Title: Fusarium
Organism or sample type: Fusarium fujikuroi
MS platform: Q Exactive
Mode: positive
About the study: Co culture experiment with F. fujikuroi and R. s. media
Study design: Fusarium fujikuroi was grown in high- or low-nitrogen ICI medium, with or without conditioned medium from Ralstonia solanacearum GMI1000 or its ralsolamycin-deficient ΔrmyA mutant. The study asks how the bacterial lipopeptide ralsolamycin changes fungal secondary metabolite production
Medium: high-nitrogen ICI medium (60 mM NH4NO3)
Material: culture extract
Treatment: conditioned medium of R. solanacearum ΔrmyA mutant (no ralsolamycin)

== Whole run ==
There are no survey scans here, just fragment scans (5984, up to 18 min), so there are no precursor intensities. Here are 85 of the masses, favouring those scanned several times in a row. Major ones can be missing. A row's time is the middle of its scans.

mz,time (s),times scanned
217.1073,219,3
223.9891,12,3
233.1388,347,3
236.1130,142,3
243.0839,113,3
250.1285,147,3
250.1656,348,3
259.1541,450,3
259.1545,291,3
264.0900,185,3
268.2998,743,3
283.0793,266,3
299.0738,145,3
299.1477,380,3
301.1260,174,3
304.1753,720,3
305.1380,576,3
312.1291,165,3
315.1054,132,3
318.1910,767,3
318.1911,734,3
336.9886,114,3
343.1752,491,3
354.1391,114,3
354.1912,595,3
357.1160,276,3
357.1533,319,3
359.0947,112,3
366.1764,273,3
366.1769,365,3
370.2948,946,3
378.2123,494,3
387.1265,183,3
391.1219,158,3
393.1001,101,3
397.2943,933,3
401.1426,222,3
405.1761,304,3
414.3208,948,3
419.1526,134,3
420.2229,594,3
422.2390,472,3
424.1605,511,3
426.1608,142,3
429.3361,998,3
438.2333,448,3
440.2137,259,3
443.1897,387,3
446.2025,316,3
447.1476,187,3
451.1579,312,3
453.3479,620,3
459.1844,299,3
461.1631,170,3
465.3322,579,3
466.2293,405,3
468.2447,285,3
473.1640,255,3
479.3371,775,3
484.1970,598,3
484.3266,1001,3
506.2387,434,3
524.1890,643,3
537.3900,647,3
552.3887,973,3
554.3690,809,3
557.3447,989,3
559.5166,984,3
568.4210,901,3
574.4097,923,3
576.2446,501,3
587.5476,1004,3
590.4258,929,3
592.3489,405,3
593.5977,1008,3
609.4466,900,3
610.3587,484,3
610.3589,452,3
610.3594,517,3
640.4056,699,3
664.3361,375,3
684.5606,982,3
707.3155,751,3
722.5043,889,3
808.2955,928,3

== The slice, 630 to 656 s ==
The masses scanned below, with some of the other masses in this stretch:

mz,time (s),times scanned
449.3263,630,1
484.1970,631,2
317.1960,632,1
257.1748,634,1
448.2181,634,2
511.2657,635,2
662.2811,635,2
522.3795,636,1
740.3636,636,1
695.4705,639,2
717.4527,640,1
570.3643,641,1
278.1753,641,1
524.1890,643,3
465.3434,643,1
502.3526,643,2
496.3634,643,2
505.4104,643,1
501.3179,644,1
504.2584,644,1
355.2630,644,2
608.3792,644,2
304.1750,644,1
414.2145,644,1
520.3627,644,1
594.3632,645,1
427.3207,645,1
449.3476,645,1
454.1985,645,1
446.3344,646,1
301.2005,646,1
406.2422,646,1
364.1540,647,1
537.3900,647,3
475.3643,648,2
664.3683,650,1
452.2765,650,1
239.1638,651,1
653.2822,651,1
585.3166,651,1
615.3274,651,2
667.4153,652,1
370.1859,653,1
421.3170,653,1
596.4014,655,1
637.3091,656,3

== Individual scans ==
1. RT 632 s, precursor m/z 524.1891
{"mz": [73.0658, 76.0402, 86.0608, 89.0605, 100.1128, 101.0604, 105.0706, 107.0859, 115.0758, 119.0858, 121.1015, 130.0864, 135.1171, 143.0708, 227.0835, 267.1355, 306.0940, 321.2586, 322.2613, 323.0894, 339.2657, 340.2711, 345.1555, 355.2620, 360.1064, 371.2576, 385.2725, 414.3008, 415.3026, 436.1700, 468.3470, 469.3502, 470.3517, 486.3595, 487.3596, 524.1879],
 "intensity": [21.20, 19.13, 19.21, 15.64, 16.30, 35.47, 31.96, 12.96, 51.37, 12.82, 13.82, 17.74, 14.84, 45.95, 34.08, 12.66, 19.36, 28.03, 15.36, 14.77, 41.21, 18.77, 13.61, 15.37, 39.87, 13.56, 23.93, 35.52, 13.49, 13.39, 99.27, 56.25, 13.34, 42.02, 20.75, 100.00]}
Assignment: Fragments with one fitting formula: 105.0706 C8H9+, 101.0604 C5H9O2+, 86.0608 C4H8NO+, 76.0402 C2H6NO2+, 73.0658 C4H9O+. No formula scored well. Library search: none.

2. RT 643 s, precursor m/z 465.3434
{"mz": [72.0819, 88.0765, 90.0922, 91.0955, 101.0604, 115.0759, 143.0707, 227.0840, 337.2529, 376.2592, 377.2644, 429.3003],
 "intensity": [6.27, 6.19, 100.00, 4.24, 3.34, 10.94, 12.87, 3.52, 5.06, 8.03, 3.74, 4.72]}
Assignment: Fragments with one fitting formula: 90.0922 C4H12NO+, 88.0765 C4H10NO+, 72.0819 C4H10N+. Ranked ion formulas (unconfirmed): C25H45N4O4+ 0.18. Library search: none.

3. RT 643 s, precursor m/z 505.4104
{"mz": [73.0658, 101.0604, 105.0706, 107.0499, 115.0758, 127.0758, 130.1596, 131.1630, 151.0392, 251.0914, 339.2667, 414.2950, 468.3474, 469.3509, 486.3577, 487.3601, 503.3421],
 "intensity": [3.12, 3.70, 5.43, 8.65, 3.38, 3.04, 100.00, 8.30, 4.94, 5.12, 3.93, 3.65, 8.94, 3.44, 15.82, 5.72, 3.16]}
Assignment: Fragments with one fitting formula: 130.1596 C8H20N+, 107.0499 C7H7O+, 105.0706 C8H9+. No formula scored well. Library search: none.

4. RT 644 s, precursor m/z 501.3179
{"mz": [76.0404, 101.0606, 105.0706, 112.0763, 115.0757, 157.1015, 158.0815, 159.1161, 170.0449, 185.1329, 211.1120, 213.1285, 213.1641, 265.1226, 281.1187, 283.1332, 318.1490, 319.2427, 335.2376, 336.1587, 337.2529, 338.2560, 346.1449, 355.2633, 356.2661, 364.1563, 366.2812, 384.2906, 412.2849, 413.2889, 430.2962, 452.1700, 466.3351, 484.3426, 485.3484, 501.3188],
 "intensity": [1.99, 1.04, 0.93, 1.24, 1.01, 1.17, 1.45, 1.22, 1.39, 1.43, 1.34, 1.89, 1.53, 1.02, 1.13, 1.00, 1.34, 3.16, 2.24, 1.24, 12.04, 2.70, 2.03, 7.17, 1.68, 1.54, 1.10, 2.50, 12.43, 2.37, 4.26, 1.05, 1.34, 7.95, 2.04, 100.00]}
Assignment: Mass differences fit C6H10O4 to 355.2633. Likely formula C28H46O6 ([M+Na]+, ion C28H46NaO6+). Another ion of the same compound would help confirm this. Estimated probability 0.84.

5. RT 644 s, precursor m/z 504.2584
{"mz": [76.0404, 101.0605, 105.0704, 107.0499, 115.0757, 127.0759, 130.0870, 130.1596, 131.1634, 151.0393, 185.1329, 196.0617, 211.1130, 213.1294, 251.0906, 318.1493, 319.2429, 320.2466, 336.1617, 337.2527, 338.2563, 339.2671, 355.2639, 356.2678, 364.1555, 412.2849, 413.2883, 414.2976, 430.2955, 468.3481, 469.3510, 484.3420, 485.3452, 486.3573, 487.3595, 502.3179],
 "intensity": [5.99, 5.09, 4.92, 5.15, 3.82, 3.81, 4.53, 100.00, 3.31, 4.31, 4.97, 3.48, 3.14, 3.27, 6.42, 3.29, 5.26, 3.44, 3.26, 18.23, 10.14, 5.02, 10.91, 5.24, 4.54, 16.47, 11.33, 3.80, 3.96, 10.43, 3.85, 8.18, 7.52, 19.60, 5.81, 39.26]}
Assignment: Fragments with one fitting formula: 130.1596 C8H20N+, 107.0499 C7H7O+, 101.0605 C5H9O2+, 76.0404 C2H6NO2+. No formula scored well. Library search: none.

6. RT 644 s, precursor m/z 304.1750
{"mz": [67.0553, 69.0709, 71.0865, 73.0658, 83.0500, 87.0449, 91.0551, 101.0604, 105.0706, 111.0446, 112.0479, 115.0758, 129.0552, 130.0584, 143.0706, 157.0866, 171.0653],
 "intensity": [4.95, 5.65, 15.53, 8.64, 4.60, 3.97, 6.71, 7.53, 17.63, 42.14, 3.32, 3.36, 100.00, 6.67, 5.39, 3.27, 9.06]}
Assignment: Likely formula C14H22O6 ([M+NH4]+, ion C14H26NO6+). Estimated probability 0.92.

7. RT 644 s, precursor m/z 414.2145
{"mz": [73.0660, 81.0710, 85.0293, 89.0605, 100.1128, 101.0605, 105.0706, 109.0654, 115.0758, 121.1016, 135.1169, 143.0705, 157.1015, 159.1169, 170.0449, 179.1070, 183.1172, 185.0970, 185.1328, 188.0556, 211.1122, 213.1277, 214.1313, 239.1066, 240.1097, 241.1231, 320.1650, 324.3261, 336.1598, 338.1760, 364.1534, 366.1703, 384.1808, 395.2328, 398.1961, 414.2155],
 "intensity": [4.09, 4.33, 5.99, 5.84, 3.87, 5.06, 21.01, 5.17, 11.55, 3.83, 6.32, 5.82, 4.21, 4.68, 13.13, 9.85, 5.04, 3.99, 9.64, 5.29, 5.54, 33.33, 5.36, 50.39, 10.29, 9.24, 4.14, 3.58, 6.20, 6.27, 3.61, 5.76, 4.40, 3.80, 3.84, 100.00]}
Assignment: Best ion formula, uncertain: C21H33KN3O3+. Another ion of the same compound would help confirm this. Estimated probability 0.72.

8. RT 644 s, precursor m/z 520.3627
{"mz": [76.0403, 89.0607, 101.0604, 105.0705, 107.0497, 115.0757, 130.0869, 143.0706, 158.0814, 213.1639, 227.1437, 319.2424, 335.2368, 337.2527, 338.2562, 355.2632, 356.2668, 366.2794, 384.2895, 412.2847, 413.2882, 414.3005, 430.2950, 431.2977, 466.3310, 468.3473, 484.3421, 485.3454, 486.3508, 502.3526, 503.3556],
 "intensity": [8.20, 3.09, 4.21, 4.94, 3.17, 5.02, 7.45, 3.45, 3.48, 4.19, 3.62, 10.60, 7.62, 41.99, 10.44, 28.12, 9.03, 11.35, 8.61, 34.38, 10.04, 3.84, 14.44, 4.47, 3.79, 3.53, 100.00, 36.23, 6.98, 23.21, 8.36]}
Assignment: Mass differences fit H2O to 502.3526, 2 H2O to 484.3421. Likely formula C30H49NO6 ([M+H]+, ion C30H50NO6+). Estimated probability 0.87.

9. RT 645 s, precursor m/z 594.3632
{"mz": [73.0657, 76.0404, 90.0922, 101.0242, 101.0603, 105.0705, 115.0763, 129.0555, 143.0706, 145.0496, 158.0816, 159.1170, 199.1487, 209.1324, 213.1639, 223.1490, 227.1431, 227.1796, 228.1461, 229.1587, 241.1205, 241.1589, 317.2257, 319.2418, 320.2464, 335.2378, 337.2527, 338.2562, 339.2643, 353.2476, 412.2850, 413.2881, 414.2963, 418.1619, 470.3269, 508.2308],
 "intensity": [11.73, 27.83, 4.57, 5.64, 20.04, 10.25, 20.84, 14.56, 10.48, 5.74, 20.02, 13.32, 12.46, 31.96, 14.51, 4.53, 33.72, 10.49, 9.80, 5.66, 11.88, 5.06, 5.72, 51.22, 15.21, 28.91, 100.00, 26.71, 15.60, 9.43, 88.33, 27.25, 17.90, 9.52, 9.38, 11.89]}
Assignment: Likely formula C32H51NO9 ([M+H]+, ion C32H52NO9+). Estimated probability 0.76.

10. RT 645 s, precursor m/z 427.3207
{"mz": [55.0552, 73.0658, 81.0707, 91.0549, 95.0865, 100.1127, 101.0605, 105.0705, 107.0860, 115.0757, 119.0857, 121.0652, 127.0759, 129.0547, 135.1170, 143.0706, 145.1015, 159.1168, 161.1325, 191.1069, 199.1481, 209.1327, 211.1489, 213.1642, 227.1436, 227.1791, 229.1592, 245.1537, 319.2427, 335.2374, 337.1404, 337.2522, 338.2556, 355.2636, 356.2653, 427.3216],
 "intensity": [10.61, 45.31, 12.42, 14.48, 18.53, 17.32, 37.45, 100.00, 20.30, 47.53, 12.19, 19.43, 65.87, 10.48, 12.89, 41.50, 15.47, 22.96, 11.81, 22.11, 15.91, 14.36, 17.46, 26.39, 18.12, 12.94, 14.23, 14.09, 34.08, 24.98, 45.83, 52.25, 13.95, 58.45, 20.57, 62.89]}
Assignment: Composition C28H43O3+; not identified further. Estimated probability 0.99.

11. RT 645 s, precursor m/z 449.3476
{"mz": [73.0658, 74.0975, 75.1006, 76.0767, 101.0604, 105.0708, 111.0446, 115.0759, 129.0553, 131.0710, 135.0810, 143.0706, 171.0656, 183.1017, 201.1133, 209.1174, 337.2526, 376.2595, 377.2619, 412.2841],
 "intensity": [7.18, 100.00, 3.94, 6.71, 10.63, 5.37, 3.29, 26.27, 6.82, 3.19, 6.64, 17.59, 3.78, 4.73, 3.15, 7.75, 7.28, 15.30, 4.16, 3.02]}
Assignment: Fragments with one fitting formula: 105.0708 C8H9+, 101.0604 C5H9O2+, 76.0767 C3H10NO+, 74.0975 C4H12N+, 73.0658 C4H9O+. Ranked ion formulas (unconfirmed): C25H45N4O3+ 0.18. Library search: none.

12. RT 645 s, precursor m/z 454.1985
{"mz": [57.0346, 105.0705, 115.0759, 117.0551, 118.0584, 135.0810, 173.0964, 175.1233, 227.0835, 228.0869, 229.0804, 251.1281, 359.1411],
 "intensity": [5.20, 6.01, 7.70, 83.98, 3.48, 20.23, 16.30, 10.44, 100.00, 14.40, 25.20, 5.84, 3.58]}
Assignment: Likely formula C23H29ClO6 ([M+NH4]+, ion C23H33ClNO6+). Estimated probability 0.74. Class: Benzene and substituted derivatives.

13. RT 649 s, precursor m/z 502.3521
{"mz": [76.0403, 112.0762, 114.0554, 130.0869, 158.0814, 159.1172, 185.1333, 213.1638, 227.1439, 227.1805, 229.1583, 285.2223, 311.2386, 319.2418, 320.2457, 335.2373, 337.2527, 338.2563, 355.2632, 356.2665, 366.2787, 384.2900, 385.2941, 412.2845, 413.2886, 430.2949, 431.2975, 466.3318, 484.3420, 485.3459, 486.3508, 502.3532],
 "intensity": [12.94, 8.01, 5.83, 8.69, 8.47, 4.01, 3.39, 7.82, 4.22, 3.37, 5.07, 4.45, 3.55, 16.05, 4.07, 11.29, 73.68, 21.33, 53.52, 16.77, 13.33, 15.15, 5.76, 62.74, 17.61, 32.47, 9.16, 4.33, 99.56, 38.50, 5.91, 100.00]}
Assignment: Composition C30H48NO5+; not identified further. Estimated probability 0.91.

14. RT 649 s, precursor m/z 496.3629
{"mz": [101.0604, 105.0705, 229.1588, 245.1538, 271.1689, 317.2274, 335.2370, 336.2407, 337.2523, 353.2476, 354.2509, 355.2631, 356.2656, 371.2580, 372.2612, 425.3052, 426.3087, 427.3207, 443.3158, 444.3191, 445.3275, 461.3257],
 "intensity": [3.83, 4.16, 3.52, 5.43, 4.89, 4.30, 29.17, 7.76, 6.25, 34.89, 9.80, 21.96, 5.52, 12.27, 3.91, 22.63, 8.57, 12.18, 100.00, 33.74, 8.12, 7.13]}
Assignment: Appears at about the same time as scan 4, and together they fit one molecule, C28H46O6, as [M+Na]+ there and [M+NH4]+ here. Likely CCC(O)COC(=O)CCC(C)C1CCC2C3C(=O)CC4CC(O)CCC4(C)C3CC(O)C12C or a close isomer (C28H46O6, [M+NH4]+).

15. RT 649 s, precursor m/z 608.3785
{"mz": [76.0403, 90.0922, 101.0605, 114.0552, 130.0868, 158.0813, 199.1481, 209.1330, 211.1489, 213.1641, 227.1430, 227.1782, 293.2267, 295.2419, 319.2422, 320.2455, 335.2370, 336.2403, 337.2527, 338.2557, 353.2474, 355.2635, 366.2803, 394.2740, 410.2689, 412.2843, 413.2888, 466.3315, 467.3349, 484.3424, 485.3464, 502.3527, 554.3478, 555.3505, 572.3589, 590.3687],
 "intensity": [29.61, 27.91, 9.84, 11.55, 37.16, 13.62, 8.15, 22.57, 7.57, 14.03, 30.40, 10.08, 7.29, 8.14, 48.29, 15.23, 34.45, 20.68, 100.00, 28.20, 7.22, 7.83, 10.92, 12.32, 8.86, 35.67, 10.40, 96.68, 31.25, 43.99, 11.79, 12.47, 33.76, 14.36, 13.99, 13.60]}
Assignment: Mass differences fit H2O to 590.3687, 2 H2O to 572.3589, 3 H2O to 554.3478. Likely formula C33H53NO9 ([M+H]+, ion C33H54NO9+). Estimated probability 0.80.

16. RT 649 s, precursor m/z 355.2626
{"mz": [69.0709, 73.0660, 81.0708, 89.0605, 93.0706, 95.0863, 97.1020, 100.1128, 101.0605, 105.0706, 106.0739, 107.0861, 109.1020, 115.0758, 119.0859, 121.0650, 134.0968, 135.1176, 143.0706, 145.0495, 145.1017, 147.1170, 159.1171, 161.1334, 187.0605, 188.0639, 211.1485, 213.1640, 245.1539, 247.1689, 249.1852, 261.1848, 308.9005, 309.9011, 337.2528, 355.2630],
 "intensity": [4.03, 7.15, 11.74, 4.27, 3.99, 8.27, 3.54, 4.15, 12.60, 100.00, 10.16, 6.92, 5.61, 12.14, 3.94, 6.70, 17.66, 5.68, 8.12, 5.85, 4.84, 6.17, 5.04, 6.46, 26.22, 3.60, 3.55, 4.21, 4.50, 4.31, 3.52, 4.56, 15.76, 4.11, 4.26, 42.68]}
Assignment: Best ion formula, uncertain: C24H35O2+. May be an in-source fragment. Estimated probability 0.79.

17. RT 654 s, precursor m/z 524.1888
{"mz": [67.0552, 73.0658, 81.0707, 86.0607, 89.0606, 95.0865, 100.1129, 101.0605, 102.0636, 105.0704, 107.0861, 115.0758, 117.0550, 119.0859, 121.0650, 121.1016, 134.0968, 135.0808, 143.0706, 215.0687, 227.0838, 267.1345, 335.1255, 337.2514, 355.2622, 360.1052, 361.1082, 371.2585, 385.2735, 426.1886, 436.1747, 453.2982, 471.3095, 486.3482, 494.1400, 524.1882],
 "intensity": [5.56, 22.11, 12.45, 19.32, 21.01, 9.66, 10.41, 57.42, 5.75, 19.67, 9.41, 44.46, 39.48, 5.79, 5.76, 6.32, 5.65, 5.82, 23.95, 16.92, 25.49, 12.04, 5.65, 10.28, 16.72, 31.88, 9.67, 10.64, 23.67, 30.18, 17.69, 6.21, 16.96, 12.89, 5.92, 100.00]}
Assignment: Likely formula C26H31NO9 ([M+Na]+, ion C26H31NNaO9+). Another ion of the same compound would help confirm this. Estimated probability 0.78.

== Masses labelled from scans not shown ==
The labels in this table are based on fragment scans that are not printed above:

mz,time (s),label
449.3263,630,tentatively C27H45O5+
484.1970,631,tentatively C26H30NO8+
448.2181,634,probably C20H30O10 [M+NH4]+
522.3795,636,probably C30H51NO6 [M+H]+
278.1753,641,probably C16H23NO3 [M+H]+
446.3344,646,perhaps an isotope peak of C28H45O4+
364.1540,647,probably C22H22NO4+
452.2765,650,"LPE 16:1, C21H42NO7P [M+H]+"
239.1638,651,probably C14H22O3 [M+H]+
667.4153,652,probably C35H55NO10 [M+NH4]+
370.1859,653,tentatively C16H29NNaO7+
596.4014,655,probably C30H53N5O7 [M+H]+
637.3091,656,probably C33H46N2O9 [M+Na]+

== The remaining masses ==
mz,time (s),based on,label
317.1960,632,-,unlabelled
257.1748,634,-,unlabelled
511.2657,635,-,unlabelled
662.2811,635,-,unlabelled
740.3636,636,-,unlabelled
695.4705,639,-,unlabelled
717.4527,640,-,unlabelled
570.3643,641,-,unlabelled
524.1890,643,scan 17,probably C26H31NO9 [M+Na]+
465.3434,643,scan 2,unlabelled
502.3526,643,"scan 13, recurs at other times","C30H48NO5+ (perhaps background, or a peak's tail)"
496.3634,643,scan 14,"likely CCC(O)COC(=O)CCC(C)C1CCC2C3C(=O)CC4CC(O)CCC4(C)C3CC(O)C12C or an isomer, C28H46O6 [M+NH4]+"
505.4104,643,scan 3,unlabelled
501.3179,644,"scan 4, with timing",probably [M+Na]+ of the molecule that gives 496.3634 (C28H46O6)
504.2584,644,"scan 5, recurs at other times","unlabelled (perhaps background, or a peak's tail)"
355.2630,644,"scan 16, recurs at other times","tentatively C24H35O2+ (perhaps background, or a peak's tail)"
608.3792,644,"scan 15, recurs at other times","probably C33H53NO9 [M+H]+ (perhaps background, or a peak's tail)"
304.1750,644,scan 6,probably C14H22O6 [M+NH4]+
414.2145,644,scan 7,tentatively C21H33KN3O3+
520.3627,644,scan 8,probably C30H49NO6 [M+H]+
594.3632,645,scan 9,probably C32H51NO9 [M+H]+
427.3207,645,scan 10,C28H43O3+
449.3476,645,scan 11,unlabelled
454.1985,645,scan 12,probably C23H29ClO6 [M+NH4]+
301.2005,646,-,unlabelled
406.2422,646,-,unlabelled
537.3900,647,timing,probably [M+NH4]+ of the molecule that gives 520.3627 (C30H49NO6)
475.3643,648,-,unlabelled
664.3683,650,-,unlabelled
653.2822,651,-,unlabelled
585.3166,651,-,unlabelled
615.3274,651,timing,probably [M+H]+ of the molecule that gives 637.3091 (C33H46N2O9)
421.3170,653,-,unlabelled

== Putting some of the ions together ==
- At 643 s, 2 masses probably come from one molecule, likely CCC(O)COC(=O)CCC(C)C1CCC2C3C(=O)CC4CC(O)CCC4(C)C3CC(O)C12C or an isomer (C28H46O6): 496.3634 [M+NH4]+ and 501.3179 [M+Na]+.
- At 644 s, 2 masses probably come from one molecule, C30H49NO6: 520.3627 [M+H]+ and 537.3900 [M+NH4]+.
- At 656 s, 2 masses probably come from one molecule, C33H46N2O9: 637.3091 [M+Na]+ and 615.3274 [M+H]+.